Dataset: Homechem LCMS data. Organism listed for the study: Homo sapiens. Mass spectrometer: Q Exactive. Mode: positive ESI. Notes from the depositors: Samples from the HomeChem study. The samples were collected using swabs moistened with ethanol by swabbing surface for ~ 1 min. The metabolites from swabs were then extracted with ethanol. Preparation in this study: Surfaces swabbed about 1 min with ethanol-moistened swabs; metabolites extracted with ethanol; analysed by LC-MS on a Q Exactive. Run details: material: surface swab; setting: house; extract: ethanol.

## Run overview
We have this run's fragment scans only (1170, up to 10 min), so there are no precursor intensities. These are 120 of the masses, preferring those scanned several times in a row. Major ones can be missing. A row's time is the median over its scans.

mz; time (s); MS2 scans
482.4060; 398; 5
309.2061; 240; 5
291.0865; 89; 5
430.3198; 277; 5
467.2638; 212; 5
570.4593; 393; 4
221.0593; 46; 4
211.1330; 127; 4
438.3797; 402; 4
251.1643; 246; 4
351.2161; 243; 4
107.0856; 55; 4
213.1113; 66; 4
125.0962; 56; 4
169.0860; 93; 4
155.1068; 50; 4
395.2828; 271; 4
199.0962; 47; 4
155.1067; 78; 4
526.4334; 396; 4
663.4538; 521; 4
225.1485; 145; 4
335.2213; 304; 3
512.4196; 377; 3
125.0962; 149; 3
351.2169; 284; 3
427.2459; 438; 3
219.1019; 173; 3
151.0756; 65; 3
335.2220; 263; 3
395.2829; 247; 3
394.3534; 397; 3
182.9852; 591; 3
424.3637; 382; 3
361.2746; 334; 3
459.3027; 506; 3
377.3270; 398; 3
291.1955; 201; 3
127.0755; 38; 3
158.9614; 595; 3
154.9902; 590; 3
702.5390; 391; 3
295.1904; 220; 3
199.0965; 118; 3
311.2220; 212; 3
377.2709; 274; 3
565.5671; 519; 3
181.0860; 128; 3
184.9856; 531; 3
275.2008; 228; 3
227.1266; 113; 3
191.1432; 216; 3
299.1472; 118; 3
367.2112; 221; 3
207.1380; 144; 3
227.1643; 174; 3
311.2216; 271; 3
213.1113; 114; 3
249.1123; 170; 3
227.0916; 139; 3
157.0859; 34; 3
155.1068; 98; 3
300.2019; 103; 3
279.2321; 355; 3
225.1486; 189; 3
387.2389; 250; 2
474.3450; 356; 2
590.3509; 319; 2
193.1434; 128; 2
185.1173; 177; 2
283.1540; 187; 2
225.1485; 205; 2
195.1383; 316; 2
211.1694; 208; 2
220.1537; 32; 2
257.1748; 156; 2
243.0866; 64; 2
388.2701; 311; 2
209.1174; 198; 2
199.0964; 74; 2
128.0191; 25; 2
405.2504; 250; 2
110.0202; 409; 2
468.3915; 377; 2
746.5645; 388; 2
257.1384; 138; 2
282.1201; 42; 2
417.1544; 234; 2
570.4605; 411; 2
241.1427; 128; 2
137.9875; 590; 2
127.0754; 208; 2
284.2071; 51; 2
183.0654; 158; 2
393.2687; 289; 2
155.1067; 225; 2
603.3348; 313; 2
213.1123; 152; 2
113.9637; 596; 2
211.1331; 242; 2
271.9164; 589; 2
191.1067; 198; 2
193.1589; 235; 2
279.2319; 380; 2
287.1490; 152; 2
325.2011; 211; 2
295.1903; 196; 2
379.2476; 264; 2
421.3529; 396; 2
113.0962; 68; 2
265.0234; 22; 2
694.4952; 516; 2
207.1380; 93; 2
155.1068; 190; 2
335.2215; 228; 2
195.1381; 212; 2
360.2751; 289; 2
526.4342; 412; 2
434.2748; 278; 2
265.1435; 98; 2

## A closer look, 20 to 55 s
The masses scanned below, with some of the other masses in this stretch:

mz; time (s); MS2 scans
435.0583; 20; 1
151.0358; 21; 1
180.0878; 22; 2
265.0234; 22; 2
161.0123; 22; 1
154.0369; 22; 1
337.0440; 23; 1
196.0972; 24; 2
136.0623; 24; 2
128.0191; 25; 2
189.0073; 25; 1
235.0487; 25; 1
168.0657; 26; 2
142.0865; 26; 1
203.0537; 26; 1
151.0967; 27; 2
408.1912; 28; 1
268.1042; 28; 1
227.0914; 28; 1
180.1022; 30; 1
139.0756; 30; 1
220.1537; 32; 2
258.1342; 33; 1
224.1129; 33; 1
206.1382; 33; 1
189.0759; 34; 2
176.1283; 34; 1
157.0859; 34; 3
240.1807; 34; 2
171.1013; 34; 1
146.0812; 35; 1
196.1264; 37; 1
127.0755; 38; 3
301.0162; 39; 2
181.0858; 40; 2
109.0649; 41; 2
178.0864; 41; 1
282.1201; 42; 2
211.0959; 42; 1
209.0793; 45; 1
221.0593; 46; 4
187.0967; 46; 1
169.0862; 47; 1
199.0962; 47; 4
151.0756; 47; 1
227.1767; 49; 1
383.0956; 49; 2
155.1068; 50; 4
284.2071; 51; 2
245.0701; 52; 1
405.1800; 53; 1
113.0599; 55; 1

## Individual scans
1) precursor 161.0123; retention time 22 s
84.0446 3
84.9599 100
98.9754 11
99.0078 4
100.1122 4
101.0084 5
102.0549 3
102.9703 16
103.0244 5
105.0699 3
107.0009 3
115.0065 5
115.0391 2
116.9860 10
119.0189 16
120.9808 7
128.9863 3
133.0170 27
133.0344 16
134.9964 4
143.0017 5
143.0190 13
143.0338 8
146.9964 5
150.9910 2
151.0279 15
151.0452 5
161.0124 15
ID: Likely magnesium adduct ion: MgC4H9O3S+. Estimated probability 0.51.

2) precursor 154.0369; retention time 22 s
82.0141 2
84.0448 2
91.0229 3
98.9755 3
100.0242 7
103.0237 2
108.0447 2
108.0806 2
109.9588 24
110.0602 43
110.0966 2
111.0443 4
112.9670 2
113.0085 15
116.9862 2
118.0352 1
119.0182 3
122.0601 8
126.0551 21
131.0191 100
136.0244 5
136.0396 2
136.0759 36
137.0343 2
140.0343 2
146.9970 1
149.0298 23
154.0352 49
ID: Not annotated.

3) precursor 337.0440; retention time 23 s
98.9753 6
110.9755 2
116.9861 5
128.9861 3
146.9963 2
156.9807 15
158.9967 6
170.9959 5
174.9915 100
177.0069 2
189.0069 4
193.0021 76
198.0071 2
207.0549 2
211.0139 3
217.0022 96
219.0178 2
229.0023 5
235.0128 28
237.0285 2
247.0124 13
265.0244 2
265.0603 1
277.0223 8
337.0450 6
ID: Likely metal adduct ion. Estimated probability 0.84.

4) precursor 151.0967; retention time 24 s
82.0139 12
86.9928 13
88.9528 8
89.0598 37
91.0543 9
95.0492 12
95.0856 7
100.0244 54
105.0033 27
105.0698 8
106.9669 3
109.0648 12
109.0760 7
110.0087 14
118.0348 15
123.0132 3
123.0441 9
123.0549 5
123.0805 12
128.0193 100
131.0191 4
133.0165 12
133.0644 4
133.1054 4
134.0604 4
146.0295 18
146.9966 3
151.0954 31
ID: Ion formula C6H15O4+; adduct and structure open. Some main peaks are unassigned, so the spectrum may be mixed.

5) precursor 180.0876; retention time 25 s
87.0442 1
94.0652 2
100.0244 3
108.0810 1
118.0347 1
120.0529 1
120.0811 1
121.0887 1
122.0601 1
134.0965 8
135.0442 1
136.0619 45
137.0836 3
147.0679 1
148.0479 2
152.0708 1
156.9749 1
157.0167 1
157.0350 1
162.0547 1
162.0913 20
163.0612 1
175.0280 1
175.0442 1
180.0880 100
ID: Tentative composition C7H10N5O+. Estimated probability 0.61.
Peaks:
  136.0619 = C5H6N5+
  180.0880 = C7H10N5O+ (precursor)
Structure candidates for C7H9N5O [M+H]+, most likely first:
  2-(6-aminopurin-9-yl)ethanol, Nc1ncnc2c1ncn2CCO (29%)
  2-(6-imino-7H-purin-1-yl)ethanol, N=c1c2[nH]cnc2ncn1CCO (11%)
  other (60%)

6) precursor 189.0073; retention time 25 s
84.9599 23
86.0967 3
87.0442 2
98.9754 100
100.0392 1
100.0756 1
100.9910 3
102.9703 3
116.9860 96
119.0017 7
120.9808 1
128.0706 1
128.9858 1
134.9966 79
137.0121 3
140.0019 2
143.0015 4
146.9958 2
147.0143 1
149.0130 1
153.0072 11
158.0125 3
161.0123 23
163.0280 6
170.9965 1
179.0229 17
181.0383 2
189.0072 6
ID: Likely calcium adduct ion: CaC5H9O5+. Estimated probability 0.92.

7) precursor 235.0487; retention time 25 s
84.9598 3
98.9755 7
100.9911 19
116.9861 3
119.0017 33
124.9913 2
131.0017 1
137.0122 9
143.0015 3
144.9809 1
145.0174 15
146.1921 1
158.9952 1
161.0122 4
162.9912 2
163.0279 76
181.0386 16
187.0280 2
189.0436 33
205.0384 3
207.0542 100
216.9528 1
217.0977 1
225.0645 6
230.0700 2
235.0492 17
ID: Likely metal adduct ion. Estimated probability 0.90.

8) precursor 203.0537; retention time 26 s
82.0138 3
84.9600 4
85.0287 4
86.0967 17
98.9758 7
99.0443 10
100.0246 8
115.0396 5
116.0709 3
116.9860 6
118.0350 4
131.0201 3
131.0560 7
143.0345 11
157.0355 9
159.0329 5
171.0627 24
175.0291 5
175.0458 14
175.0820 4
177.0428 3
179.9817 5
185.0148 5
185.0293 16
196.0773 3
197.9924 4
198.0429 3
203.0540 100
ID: Low-mass fragments fit 115.0396 C5H7O3+, 99.0443 C5H7O2+, 85.0287 C4H5O2+.

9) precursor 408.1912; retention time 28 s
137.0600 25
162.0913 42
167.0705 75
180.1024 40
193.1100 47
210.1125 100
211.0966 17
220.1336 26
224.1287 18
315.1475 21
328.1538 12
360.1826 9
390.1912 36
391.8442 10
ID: Low-mass fragments fit 167.0705 C9H11O3+, 137.0600 C8H9O2+. Ranked ion formulas (unconfirmed): C23H26N3O4+ 0.18.

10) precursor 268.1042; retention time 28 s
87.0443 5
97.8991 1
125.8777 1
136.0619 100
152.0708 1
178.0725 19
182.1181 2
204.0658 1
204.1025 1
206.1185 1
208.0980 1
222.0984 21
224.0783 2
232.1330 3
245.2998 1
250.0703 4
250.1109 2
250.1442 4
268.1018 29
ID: Tentatively Adenosine, Nc1ncnc2c1ncn2C1OC(CO)C(O)C1O (C10H13N5O4, [M+H]+). Estimated probability 0.68. Likely class: Imidazopyrimidines.
Peaks:
  87.0443 = C4H7O2+
  136.0619 = C5H6N5+
  178.0725 = C7H8N5O+
  222.0984 = C9H12N5O2+
  268.1018 = C10H14N5O4+ (precursor)
Structure candidates for C10H13N5O4 [M+H]+, most likely first:
  Adenosine, Nc1ncnc2c1ncn2C1OC(CO)C(O)C1O (68%)
  other (32%)

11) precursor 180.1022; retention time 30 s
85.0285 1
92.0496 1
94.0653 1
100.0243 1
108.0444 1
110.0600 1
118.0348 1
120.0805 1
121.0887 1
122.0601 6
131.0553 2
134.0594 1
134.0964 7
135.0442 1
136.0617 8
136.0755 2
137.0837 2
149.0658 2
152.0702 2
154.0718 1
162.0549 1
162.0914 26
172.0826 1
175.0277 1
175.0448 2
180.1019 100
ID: C10H14NO2+; most likely C10H13NO2 as [M+H]+. No structure assigned. Estimated probability 0.75.
Peaks:
  108.0444 = C6H6NO+
  120.0805 = C8H10N+
  122.0601 = C7H8NO+
  134.0964 = C9H12N+
  136.0755 = C8H10NO+
  152.0702 = C8H10NO2+
  162.0914 = C10H12NO+
  180.1019 = C10H14NO2+ (precursor)
Structure candidates for C10H13NO2 [M+H]+, most likely first:
  Maltoxazine, O=C1CCC2=C1N1CCCC1OC2 (6%)
  CC(O)=C1CC(=O)C2=C1CCCN2 (4%)
  other (90%)

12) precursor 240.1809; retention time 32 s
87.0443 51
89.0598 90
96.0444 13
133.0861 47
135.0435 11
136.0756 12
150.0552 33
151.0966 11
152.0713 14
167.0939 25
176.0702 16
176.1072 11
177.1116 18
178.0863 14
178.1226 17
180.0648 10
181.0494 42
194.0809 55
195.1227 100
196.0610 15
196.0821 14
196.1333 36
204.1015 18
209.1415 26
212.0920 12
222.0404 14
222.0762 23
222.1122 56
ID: Tentative composition C10H26NO5+.

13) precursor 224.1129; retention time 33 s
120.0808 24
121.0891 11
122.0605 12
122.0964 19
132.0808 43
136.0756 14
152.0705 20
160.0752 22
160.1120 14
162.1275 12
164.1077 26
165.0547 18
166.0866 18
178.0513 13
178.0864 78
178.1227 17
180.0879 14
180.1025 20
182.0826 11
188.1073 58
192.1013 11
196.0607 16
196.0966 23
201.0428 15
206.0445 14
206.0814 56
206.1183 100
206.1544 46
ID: Ion formula C8H18NO6+; adduct and structure open. This scan alone may not settle the call.

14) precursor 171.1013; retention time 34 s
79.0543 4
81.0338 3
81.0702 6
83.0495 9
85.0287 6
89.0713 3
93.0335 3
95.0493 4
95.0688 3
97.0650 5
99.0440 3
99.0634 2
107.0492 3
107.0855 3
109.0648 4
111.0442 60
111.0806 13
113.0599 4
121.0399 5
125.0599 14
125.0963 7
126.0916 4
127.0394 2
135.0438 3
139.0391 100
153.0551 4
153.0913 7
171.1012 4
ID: C9H15O3+; most likely C9H14O3 as [M+H]+. No structure assigned.

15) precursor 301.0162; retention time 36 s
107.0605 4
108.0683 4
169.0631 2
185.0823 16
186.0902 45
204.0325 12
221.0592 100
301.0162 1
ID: Losses from the precursor: SO3 to 221.0592. Ranked ion formulas (unconfirmed): C10H10ClN4O3S+ 0.17.

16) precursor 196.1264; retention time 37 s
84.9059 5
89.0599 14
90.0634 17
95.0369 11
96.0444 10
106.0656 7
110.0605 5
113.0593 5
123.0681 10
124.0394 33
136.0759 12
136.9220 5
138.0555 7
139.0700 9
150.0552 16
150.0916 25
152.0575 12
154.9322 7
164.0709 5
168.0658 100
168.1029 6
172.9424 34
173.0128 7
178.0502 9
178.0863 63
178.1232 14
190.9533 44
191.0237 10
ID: Unassigned.

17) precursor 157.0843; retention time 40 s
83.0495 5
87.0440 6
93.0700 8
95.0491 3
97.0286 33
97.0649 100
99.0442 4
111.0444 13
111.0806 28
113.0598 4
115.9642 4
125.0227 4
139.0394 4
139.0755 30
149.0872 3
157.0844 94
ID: Low-mass fragments fit 139.0755 C8H11O2+, 111.0806 C7H11O+, 111.0444 C6H7O2+, 97.0649 C6H9O+, 97.0286 C5H5O2+, 93.0700 C7H9+, 87.0440 C4H7O2+.

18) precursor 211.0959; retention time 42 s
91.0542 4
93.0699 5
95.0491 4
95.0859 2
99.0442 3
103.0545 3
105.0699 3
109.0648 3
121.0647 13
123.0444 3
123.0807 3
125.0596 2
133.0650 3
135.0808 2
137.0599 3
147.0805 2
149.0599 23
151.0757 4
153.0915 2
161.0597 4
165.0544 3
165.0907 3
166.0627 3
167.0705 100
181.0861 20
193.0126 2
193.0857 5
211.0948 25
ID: Tentative composition C11H15O4+. This scan alone may not settle the call. Estimated probability 0.71.
Peaks:
  93.0699 = C7H9+
  95.0491 = C6H7O+
  121.0647 = C8H9O+
  149.0599 = C9H9O2+
  167.0705 = C9H11O3+
  181.0861 = C10H13O3+
  193.0857 = C11H13O3+
  211.0948 = C11H15O4+ (precursor)

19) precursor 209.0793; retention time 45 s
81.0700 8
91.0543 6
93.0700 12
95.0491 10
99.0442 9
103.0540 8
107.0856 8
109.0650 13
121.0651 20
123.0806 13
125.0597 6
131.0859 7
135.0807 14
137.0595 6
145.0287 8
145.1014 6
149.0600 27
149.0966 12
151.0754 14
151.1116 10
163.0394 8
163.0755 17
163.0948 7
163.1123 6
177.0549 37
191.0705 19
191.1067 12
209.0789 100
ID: C9H14NaO4+; most likely C9H14O4 as [M+Na]+. No structure assigned. Another ion of the same compound would help confirm this. Estimated probability 0.77.
Peaks:
  81.0700 = C6H9+
  91.0543 = C7H7+
  93.0700 = C7H9+
  95.0491 = C6H7O+
  99.0442 = C5H7O2+
  103.0540 = C8H7+
  107.0856 = C8H11+
  109.0650 = C7H9O+
  121.0651 = C8H9O+
  123.0806 = C8H11O+
  125.0597 = C7H9O2+
  135.0807 = C9H11O+
  137.0595 = C8H9O2+
  149.0600 = C9H9O2+
  151.0754 = C9H11O2+
  209.0789 = C9H14NaO4+ (precursor)

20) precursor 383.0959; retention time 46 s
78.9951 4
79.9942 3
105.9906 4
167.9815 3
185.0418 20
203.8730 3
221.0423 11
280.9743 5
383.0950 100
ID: Likely COc1cc(C(=O)OC2OC(CO)C(O)C(O)C2O)cc(O)c1OC or a close isomer (C15H20O10, [M+Na]+). This scan alone may not settle the call. Estimated probability 0.71.
Peaks:
  185.0418 = C6H10NaO5+
  221.0423 = C9H10NaO5+
  383.0950 = C15H20NaO10+ (precursor)

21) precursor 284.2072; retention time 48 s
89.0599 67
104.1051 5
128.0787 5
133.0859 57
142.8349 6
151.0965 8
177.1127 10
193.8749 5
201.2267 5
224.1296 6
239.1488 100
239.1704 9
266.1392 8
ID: Tentatively 3,6,9,12,15-Pentaoxaheptadecan-1-ol, CCOCCOCCOCCOCCOCCO (C12H26O6, [M+NH4]+). Estimated probability 0.53. Likely class: Organooxygen compounds.
Peaks:
  89.0599 = C4H9O2+
  133.0859 = C6H13O3+
  151.0965 = C6H15O4+
  239.1488 = C10H23O6+
Structure candidates for C12H26O6 [M+NH4]+, most likely first:
  3,6,9,12,15-Pentaoxaheptadecan-1-ol, CCOCCOCCOCCOCCOCCO (53%)
  other (47%)

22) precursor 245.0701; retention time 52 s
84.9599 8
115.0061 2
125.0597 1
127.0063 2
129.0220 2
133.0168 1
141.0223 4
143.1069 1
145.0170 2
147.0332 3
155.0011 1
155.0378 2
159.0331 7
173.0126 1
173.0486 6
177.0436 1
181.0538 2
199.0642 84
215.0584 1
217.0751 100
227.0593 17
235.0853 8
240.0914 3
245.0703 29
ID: Likely metal adduct ion. Estimated probability 0.85.

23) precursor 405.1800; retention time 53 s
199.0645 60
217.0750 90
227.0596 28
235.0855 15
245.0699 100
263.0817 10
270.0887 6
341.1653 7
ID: Ranked ion formulas (unconfirmed): C15H35O8P2+ 0.28; C20H31NaO5P+ 0.10.

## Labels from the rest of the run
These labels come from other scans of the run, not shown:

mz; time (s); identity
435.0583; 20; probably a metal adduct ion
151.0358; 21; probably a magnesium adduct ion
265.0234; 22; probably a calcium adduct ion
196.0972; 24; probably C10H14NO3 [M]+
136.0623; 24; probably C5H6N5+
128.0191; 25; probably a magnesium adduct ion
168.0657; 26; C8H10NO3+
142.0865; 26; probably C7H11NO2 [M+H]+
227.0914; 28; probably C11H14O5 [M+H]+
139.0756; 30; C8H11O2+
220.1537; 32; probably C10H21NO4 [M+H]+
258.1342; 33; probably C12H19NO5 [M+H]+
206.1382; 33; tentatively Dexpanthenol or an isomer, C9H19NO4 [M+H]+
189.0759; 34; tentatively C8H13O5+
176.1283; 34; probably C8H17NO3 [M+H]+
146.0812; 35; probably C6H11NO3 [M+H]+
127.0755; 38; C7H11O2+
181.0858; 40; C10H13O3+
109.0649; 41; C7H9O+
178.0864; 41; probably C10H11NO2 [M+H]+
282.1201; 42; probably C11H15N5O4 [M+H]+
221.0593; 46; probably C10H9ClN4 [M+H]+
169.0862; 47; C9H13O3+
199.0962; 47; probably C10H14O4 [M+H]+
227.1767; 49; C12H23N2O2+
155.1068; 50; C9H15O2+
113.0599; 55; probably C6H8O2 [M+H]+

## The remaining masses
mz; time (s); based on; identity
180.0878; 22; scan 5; tentatively C7H10N5O+
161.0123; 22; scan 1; probably a magnesium adduct ion
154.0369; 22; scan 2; unknown
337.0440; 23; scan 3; probably a metal adduct ion
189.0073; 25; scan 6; probably a calcium adduct ion
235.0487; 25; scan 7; probably a metal adduct ion
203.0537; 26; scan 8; unknown
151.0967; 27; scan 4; probably C6H15O4+ (the spectrum may be mixed)
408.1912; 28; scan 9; unknown
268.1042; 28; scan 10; tentatively Adenosine, C10H13N5O4 [M+H]+
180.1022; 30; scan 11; probably C10H13NO2 [M+H]+
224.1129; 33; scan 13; probably C8H18NO6+
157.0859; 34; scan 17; unknown
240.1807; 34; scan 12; tentatively C10H26NO5+
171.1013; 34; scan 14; probably C9H14O3 [M+H]+
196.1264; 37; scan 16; unknown
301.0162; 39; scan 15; unknown
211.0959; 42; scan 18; tentatively C11H15O4+
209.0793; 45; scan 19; probably C9H14O4 [M+Na]+
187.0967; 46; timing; probably [M+H]+ of the molecule that gives 209.0793 (C9H14O4)
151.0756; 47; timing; probably [M+H-2H2O]+ of the molecule that gives 209.0793 (C9H14O4)
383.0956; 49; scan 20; likely COc1cc(C(=O)OC2OC(CO)C(O)C(O)C2O)cc(O)c1OC or an isomer, C15H20O10 [M+Na]+
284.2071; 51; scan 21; tentatively 3,6,9,12,15-Pentaoxaheptadecan-1-ol, C12H26O6 [M+NH4]+, usually a lab contaminant
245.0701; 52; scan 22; probably a metal adduct ion
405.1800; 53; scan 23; unknown

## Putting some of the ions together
- At 45 s, 3 masses probably come from one molecule, C9H14O4: 209.0793 [M+Na]+, 187.0967 [M+H]+ and 151.0756 [M+H-2H2O]+.